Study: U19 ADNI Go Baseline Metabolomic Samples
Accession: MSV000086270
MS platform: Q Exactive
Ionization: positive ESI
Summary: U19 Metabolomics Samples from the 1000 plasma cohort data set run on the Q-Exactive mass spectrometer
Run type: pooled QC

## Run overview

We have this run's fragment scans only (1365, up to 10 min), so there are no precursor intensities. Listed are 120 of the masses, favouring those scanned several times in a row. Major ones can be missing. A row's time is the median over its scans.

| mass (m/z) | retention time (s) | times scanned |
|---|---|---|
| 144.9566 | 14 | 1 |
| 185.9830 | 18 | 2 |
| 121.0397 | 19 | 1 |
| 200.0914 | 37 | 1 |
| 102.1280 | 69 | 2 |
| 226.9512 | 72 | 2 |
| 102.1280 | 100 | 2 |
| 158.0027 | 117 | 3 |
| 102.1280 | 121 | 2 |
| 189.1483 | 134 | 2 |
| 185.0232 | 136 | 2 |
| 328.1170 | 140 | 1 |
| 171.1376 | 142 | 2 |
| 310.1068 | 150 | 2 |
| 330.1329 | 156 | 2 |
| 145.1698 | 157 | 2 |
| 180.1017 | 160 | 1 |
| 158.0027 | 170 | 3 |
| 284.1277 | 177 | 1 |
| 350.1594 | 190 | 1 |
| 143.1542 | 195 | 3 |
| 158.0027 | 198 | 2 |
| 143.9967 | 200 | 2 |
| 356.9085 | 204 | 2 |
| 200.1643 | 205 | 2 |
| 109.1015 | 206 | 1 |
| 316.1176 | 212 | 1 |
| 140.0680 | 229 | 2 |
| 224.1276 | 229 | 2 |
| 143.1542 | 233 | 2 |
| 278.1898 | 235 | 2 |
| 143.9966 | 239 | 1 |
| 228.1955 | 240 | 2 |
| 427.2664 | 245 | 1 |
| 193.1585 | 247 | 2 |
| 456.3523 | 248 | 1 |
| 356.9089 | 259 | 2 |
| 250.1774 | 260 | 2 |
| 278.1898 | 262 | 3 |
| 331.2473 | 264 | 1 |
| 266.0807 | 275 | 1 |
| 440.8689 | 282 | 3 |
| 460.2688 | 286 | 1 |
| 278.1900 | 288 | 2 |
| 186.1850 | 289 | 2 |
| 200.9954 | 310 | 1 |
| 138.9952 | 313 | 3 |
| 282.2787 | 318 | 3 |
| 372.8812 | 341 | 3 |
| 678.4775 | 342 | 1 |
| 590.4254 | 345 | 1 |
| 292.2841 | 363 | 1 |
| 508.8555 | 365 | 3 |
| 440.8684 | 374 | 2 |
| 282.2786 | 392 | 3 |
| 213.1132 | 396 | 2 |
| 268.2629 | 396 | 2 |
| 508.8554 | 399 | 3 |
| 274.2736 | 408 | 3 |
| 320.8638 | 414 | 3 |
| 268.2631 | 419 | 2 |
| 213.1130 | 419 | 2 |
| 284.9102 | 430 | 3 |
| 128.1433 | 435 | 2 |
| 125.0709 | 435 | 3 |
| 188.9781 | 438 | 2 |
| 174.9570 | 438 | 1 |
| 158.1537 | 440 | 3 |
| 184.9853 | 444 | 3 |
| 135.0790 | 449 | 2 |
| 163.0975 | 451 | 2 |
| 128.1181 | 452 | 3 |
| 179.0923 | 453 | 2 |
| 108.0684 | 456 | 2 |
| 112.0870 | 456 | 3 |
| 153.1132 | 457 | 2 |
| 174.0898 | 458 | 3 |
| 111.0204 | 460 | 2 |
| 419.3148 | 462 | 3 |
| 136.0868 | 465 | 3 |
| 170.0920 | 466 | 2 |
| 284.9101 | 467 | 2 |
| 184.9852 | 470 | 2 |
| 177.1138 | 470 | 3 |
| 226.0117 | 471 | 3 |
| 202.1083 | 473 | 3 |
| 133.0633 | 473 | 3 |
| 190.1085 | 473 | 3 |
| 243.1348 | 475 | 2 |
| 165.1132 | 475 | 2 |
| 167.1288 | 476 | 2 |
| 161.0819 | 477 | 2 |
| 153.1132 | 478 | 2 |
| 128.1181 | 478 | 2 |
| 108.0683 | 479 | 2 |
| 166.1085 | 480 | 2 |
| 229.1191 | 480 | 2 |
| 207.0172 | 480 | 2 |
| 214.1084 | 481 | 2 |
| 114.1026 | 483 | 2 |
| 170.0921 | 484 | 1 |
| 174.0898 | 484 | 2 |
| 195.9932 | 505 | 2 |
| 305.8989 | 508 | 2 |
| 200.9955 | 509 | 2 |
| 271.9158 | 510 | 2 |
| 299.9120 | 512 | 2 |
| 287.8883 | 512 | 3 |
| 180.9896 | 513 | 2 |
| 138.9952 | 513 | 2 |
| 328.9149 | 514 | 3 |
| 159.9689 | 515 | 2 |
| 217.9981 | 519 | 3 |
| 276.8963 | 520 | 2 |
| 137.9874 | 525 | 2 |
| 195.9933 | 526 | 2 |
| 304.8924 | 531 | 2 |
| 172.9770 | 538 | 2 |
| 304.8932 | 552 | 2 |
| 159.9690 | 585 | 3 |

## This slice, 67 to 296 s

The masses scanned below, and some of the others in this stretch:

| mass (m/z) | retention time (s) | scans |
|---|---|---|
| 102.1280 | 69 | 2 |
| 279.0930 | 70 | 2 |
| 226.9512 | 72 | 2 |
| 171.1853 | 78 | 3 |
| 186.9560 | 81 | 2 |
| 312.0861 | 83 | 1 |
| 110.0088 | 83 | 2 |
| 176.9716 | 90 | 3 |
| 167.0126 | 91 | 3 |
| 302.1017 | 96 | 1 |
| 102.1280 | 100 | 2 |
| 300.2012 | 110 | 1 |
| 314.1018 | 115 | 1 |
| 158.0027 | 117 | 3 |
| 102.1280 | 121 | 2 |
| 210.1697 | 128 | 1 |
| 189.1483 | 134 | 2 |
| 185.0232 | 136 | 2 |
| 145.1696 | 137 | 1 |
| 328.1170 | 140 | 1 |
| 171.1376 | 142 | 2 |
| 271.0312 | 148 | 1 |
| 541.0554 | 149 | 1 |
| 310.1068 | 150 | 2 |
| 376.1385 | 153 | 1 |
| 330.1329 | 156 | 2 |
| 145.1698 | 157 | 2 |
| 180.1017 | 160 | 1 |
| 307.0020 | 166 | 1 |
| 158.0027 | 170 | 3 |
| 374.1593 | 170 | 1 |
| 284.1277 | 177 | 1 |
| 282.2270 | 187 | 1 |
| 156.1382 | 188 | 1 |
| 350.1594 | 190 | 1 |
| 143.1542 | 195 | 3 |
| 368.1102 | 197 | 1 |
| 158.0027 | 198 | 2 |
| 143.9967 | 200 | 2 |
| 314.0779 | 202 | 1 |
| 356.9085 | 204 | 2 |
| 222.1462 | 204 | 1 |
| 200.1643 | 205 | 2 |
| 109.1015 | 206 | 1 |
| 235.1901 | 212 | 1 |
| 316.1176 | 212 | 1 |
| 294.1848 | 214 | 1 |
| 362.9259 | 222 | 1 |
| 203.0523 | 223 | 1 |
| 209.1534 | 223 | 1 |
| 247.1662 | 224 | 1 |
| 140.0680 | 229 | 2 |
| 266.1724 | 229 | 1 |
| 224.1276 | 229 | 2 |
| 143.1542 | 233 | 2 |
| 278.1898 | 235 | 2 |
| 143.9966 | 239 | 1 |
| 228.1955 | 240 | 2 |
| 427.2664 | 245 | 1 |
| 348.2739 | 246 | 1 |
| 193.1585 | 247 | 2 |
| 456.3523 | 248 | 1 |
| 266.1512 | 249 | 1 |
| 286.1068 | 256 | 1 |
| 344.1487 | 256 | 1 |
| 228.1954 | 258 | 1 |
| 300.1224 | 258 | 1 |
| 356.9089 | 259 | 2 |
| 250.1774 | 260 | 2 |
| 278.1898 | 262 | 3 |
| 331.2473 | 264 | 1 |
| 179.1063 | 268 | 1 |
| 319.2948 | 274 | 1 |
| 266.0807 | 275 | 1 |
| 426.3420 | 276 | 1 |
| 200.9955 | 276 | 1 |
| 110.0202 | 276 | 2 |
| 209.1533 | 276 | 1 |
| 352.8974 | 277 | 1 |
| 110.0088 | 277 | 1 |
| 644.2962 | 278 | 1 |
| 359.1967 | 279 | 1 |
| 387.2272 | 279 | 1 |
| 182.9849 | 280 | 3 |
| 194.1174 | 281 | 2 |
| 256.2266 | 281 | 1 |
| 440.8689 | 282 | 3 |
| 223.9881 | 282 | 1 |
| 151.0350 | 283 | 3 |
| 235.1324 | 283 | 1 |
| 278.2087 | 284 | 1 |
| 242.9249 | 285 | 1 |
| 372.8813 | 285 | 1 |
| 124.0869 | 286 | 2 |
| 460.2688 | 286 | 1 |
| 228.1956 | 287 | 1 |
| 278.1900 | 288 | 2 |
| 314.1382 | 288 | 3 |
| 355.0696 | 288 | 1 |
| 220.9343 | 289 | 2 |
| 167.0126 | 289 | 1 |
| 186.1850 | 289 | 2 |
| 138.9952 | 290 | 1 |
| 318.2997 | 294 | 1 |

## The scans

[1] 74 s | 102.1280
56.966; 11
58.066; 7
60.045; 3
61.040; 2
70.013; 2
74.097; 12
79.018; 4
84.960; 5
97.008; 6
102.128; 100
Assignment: Ion formula C6H16N+; adduct and structure open. This scan alone may not settle the call.

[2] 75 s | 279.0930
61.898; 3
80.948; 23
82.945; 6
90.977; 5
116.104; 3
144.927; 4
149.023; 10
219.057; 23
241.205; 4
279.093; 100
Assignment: Ion formula C18H16OP+; adduct and structure open. This scan alone may not settle the call.

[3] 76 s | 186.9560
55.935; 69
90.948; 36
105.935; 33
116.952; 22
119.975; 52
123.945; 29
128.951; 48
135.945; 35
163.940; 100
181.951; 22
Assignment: Reads as inorganic or metal-containing ion.

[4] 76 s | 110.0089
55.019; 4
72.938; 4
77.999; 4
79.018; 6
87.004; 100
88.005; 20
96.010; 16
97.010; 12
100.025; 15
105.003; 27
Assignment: Probably not a sample metabolite as such: magnesium adduct ion, MgC3H4NO2+.

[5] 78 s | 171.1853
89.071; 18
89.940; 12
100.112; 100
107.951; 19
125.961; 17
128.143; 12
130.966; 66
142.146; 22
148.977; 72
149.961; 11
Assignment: Ion C10H23N2+, likely [M+H]+ of C10H22N2; structure open. Some main peaks are unassigned, so the spectrum may be mixed.

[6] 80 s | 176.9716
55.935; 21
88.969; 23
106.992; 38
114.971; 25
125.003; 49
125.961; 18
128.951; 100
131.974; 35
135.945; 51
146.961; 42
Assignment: Reads as inorganic or metal-containing ion.

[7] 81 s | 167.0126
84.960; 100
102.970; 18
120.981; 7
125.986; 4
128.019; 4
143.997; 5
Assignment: Reads as inorganic or metal-containing ion.

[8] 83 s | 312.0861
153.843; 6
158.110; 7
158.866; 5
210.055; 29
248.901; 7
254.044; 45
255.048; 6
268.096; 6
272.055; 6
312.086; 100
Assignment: Best ion formula, uncertain: C17H14NO5+. This scan alone may not settle the call.
Peak assignments: 210.055 C13H8NO2+; 254.044 C14H8NO4+; 272.055 C14H10NO5+; 312.086 precursor
Candidates for C17H13NO5 [M+H]+, with the chance of each: Cc1ccc2oc3nc4c(cc3c(=O)c2c1)C(=O)OC(C)(C)O4 12%; COc1c(OC)c2c3c(nccc3c1OC)-c1oc(=O)ccc1-2 3%; something else 85%

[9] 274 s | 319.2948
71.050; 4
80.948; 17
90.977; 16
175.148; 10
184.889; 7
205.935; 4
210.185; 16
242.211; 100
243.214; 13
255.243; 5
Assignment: Formula candidates: C17H39N2O3+ 0.14.

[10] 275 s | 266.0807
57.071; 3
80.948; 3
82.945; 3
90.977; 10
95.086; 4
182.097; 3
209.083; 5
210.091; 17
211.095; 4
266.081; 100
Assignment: Best ion formula, uncertain: C16H12NO3+.

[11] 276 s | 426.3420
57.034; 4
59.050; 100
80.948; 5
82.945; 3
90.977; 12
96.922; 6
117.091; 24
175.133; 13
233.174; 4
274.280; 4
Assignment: Unknown.

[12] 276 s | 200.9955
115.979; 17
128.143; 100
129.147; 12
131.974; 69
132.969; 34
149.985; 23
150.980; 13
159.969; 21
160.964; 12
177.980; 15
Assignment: Reads as inorganic or metal-containing ion.

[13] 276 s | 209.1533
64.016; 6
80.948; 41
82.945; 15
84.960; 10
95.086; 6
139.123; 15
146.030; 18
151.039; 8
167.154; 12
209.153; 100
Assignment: Ion formula C13H21O2+; adduct and structure open. This scan alone may not settle the call. Some main peaks are unassigned, so the spectrum may be mixed.

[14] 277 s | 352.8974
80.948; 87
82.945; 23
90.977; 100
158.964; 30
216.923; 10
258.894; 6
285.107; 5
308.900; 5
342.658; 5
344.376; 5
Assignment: Reads as inorganic or metal-containing ion.

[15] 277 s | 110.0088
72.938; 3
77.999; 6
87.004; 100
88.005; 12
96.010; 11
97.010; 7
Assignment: Probably not a sample metabolite as such: magnesium adduct ion, MgC3H4NO2+.

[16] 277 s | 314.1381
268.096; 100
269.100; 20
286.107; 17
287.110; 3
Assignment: [M+H]+ of C18H19NO4, probably Coumarin 314, CCOC(=O)c1cc2cc3c4c(c2oc1=O)CCCN4CCC3. Likely class: Coumarins and derivatives.
Peak assignments: 268.096 C16H14NO3+; 286.107 C16H16NO4+
Candidates for C18H19NO4 [M+H]+, with the chance of each: Coumarin 314, CCOC(=O)c1cc2cc3c4c(c2oc1=O)CCCN4CCC3 88%; something else 12%

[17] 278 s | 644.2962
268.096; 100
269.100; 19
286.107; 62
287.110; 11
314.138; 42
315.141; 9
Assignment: [2M+NH4]+ of C18H19NO4, probably Coumarin 314, CCOC(=O)c1cc2cc3c4c(c2oc1=O)CCCN4CCC3. Likely class: Coumarins and derivatives. Another ion of the same compound would help confirm this.
Peak assignments: 268.096 C16H14NO3+; 286.107 C16H16NO4+; 314.138 C18H20NO4+

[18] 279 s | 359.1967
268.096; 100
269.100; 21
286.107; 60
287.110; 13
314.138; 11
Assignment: Best ion formula, uncertain: C20H27N2O4+. Some main peaks are unassigned, so the spectrum may be mixed.

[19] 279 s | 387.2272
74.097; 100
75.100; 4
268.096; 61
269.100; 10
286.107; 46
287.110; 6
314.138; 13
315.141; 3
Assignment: Ion C22H31N2O4+, likely [M+H]+ of C22H30N2O4; structure open.
Peak assignments: 74.097 C4H12N+; 286.107 C16H16NO4+; 314.138 C18H20NO4+

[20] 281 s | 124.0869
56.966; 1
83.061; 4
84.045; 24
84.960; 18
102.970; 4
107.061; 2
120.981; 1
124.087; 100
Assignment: Best ion formula, uncertain: C6H10N3+. This spectrum alone may not be enough to confirm it.

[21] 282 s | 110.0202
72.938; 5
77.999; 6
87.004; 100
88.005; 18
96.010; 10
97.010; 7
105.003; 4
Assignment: Reads as inorganic or metal-containing ion. This scan alone may not settle the call.

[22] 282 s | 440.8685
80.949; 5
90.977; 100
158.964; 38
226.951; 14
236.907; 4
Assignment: Reads as inorganic or metal-containing ion.

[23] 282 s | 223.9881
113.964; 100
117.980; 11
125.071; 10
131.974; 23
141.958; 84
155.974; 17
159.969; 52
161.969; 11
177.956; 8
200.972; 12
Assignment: Reads as inorganic or metal-containing ion.

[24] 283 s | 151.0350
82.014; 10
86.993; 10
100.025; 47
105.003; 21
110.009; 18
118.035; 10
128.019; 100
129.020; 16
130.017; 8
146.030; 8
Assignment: Probably not a sample metabolite as such: magnesium adduct ion, MgC5H7N2O2+.

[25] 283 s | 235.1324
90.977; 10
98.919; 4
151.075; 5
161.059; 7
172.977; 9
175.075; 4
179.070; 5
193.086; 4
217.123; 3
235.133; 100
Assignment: Ion C14H19O3+, likely [M+H]+ of C14H18O3; structure open.
Peak assignments: 151.075 C9H11O2+; 161.059 C10H9O2+; 175.075 C11H11O2+; 179.070 C10H11O3+; 193.086 C11H13O3+; 217.123 C14H17O2+; 235.133 precursor
Candidates for C14H18O3 [M+H]+, with the chance of each: Stiripentol, CC(C)(C)C(O)C=Cc1ccc2c(c1)OCO2 23%; CC(C)CC1=C(O)C2=C(CCCC2)C(=O)C1=O 3%; something else 74%

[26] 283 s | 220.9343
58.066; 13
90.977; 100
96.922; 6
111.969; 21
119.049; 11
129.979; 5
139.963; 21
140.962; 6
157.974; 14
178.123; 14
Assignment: Reads as inorganic or metal-containing ion.

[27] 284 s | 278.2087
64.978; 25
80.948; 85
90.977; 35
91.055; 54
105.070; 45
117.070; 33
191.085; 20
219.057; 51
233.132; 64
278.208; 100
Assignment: Ion formula C15H29NNaO2+; adduct and structure open. Another ion of the same compound would help confirm this.

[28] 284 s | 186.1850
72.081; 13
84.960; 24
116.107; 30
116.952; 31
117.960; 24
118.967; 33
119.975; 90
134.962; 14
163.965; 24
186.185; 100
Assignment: Ion C11H24NO+, likely [M+H]+ of C11H23NO; structure open. Some main peaks are unassigned, so the spectrum may be mixed.

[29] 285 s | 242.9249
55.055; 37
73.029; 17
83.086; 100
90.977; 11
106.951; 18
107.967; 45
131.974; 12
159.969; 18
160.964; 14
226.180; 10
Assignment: Reads as inorganic or metal-containing ion. This scan alone may not settle the call.

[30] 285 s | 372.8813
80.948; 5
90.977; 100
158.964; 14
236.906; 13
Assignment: Reads as inorganic or metal-containing ion.

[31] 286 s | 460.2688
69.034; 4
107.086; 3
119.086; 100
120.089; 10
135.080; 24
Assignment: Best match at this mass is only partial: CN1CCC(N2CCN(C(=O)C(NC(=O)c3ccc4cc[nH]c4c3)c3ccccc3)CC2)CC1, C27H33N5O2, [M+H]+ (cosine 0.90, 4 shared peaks).

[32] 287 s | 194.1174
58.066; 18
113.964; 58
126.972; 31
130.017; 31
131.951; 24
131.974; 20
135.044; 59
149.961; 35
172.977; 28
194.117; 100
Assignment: Ion formula C11H16NO2+; adduct and structure open. This scan alone may not settle the call. Some main peaks are unassigned, so the spectrum may be mixed.

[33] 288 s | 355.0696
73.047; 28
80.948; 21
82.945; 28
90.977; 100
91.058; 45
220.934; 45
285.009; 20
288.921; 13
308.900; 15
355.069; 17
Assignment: Reads as inorganic or metal-containing ion.

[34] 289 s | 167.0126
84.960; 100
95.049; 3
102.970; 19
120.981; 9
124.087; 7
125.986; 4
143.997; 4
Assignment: Reads as inorganic or metal-containing ion.

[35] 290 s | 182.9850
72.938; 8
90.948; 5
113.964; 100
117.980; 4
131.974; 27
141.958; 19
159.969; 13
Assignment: Reads as inorganic or metal-containing ion.

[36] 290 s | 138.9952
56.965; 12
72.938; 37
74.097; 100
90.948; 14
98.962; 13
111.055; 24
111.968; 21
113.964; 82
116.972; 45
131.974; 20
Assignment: Reads as inorganic or metal-containing ion.

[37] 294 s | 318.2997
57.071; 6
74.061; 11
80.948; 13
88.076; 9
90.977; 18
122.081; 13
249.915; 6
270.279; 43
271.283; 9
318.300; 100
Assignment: Tentatively N,N-bis(2-hydroxyethyl)tetradecan-1-amine oxide, CCCCCCCCCCCCCC[N+]([O-])(CCO)CCO or a related isomer (C18H39NO3, [M+H]+). Likely class: Organonitrogen compounds.
Peak assignments: 57.071 C4H9+; 74.061 C3H8NO+; 88.076 C4H10NO+; 122.081 C4H12NO3+; 270.279 C17H36NO+; 318.300 precursor

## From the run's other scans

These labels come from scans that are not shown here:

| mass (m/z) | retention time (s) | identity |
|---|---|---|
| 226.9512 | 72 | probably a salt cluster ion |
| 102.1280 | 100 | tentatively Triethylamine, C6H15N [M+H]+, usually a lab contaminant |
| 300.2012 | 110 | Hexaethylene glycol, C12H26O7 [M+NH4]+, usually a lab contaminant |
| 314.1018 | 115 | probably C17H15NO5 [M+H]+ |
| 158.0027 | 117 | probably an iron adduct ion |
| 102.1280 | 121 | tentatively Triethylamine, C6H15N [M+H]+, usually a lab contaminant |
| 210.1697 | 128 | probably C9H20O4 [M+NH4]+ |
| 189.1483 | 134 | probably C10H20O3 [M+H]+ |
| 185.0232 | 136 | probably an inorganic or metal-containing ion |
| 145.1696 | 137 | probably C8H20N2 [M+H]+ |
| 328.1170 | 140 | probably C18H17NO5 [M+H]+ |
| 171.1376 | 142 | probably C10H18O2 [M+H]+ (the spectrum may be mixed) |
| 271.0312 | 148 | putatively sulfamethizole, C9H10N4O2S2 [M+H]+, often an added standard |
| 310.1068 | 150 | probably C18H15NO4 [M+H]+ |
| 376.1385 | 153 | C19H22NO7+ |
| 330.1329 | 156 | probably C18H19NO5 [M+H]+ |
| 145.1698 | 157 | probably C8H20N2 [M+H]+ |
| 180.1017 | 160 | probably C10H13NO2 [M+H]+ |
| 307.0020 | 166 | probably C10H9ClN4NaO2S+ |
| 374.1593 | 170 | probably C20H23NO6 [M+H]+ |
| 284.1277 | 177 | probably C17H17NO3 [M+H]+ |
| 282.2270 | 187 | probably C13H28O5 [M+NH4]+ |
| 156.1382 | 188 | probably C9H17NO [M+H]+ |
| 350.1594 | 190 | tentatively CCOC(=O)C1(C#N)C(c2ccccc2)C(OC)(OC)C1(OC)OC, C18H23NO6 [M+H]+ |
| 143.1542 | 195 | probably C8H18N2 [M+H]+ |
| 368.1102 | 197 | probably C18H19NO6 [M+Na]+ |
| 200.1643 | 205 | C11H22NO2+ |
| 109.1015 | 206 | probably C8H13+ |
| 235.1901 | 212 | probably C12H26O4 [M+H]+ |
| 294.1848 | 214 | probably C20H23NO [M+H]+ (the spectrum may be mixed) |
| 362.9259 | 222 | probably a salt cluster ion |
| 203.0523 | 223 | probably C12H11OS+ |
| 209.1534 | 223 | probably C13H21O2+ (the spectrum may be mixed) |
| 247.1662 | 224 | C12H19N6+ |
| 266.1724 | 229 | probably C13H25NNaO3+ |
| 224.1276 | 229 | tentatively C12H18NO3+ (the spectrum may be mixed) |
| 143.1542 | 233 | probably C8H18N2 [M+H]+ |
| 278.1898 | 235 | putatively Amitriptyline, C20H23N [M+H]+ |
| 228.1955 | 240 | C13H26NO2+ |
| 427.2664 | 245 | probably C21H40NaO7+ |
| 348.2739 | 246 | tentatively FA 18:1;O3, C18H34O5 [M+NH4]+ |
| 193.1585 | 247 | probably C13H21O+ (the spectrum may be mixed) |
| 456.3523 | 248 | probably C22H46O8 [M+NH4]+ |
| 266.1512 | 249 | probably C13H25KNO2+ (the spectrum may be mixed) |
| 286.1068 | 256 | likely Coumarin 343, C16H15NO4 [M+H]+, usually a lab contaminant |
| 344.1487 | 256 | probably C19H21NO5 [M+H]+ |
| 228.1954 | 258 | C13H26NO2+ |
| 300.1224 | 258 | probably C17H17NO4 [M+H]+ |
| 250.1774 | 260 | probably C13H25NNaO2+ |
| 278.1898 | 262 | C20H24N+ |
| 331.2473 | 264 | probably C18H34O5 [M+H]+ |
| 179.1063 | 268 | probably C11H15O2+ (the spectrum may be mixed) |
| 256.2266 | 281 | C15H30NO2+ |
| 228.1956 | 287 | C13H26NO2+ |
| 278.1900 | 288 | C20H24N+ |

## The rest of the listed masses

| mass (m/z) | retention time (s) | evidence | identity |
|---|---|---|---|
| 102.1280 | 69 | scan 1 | probably C6H16N+ |
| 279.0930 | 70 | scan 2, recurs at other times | probably C18H16OP+ (perhaps background, or a peak's tail) |
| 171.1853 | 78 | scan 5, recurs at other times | probably C10H22N2 [M+H]+ (the spectrum may be mixed) (perhaps background, or a peak's tail) |
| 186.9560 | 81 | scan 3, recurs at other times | probably an inorganic or metal-containing ion (perhaps background, or a peak's tail) |
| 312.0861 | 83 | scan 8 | tentatively C17H14NO5+ |
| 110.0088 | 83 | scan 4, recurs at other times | probably a magnesium adduct ion (perhaps background, or a peak's tail) |
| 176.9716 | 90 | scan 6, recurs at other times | probably an inorganic or metal-containing ion (perhaps background, or a peak's tail) |
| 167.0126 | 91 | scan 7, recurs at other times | probably an inorganic or metal-containing ion (perhaps background, or a peak's tail) |
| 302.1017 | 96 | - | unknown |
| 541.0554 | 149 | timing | probably [2M+H]+ of the molecule that gives 271.0312 (putatively sulfamethizole), often an added standard |
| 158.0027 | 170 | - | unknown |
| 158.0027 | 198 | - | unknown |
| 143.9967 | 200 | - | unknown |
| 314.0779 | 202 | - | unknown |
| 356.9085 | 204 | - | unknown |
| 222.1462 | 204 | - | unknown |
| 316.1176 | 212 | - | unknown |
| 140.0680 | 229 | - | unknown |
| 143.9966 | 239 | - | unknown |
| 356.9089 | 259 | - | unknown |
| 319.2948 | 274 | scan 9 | unknown |
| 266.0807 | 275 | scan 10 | tentatively C16H12NO3+ |
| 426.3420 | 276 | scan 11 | unknown |
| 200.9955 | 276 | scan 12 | probably an inorganic or metal-containing ion |
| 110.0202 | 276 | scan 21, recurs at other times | probably an inorganic or metal-containing ion (perhaps background, or a peak's tail) |
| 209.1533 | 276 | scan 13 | probably C13H21O2+ (the spectrum may be mixed) |
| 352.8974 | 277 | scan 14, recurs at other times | probably an inorganic or metal-containing ion (perhaps background, or a peak's tail) |
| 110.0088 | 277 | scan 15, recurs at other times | probably a magnesium adduct ion (perhaps background, or a peak's tail) |
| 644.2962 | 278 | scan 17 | likely Coumarin 314, C18H19NO4 [2M+NH4]+, usually a lab contaminant |
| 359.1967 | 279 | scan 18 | tentatively C20H27N2O4+ (the spectrum may be mixed) |
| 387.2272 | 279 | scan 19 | probably C22H30N2O4 [M+H]+ |
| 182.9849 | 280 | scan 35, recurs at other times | probably an inorganic or metal-containing ion (perhaps background, or a peak's tail) |
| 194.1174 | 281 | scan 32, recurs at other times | probably C11H16NO2+ (the spectrum may be mixed) (perhaps background, or a peak's tail) |
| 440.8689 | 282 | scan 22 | probably an inorganic or metal-containing ion |
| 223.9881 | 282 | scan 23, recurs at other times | probably an inorganic or metal-containing ion (perhaps background, or a peak's tail) |
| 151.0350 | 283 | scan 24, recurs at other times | probably a magnesium adduct ion (perhaps background, or a peak's tail) |
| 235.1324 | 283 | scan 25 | probably C14H18O3 [M+H]+ |
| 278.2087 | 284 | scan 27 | probably C15H29NNaO2+ |
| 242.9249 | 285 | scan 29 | probably an inorganic or metal-containing ion |
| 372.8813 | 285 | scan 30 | probably an inorganic or metal-containing ion |
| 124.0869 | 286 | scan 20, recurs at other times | tentatively C6H10N3+ (perhaps background, or a peak's tail) |
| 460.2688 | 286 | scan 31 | unknown |
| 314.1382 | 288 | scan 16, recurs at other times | likely Coumarin 314, C18H19NO4 [M+H]+, usually a lab contaminant (perhaps background, or a peak's tail) |
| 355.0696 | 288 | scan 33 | probably an inorganic or metal-containing ion |
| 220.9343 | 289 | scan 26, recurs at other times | probably an inorganic or metal-containing ion (perhaps background, or a peak's tail) |
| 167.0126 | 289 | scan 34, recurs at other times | probably an inorganic or metal-containing ion (perhaps background, or a peak's tail) |
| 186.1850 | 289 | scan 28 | probably C11H23NO [M+H]+ (the spectrum may be mixed) |
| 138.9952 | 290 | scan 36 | probably an inorganic or metal-containing ion |
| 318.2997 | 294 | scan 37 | tentatively N,N-bis(2-hydroxyethyl)tetradecan-1-amine oxide or an isomer, C18H39NO3 [M+H]+, usually a lab contaminant |

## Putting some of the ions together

- At 148 s, 2 masses probably come from one molecule, putatively sulfamethizole (C9H10N4O2S2), often an added standard: 271.0312 [M+H]+ and 541.0554 [2M+H]+.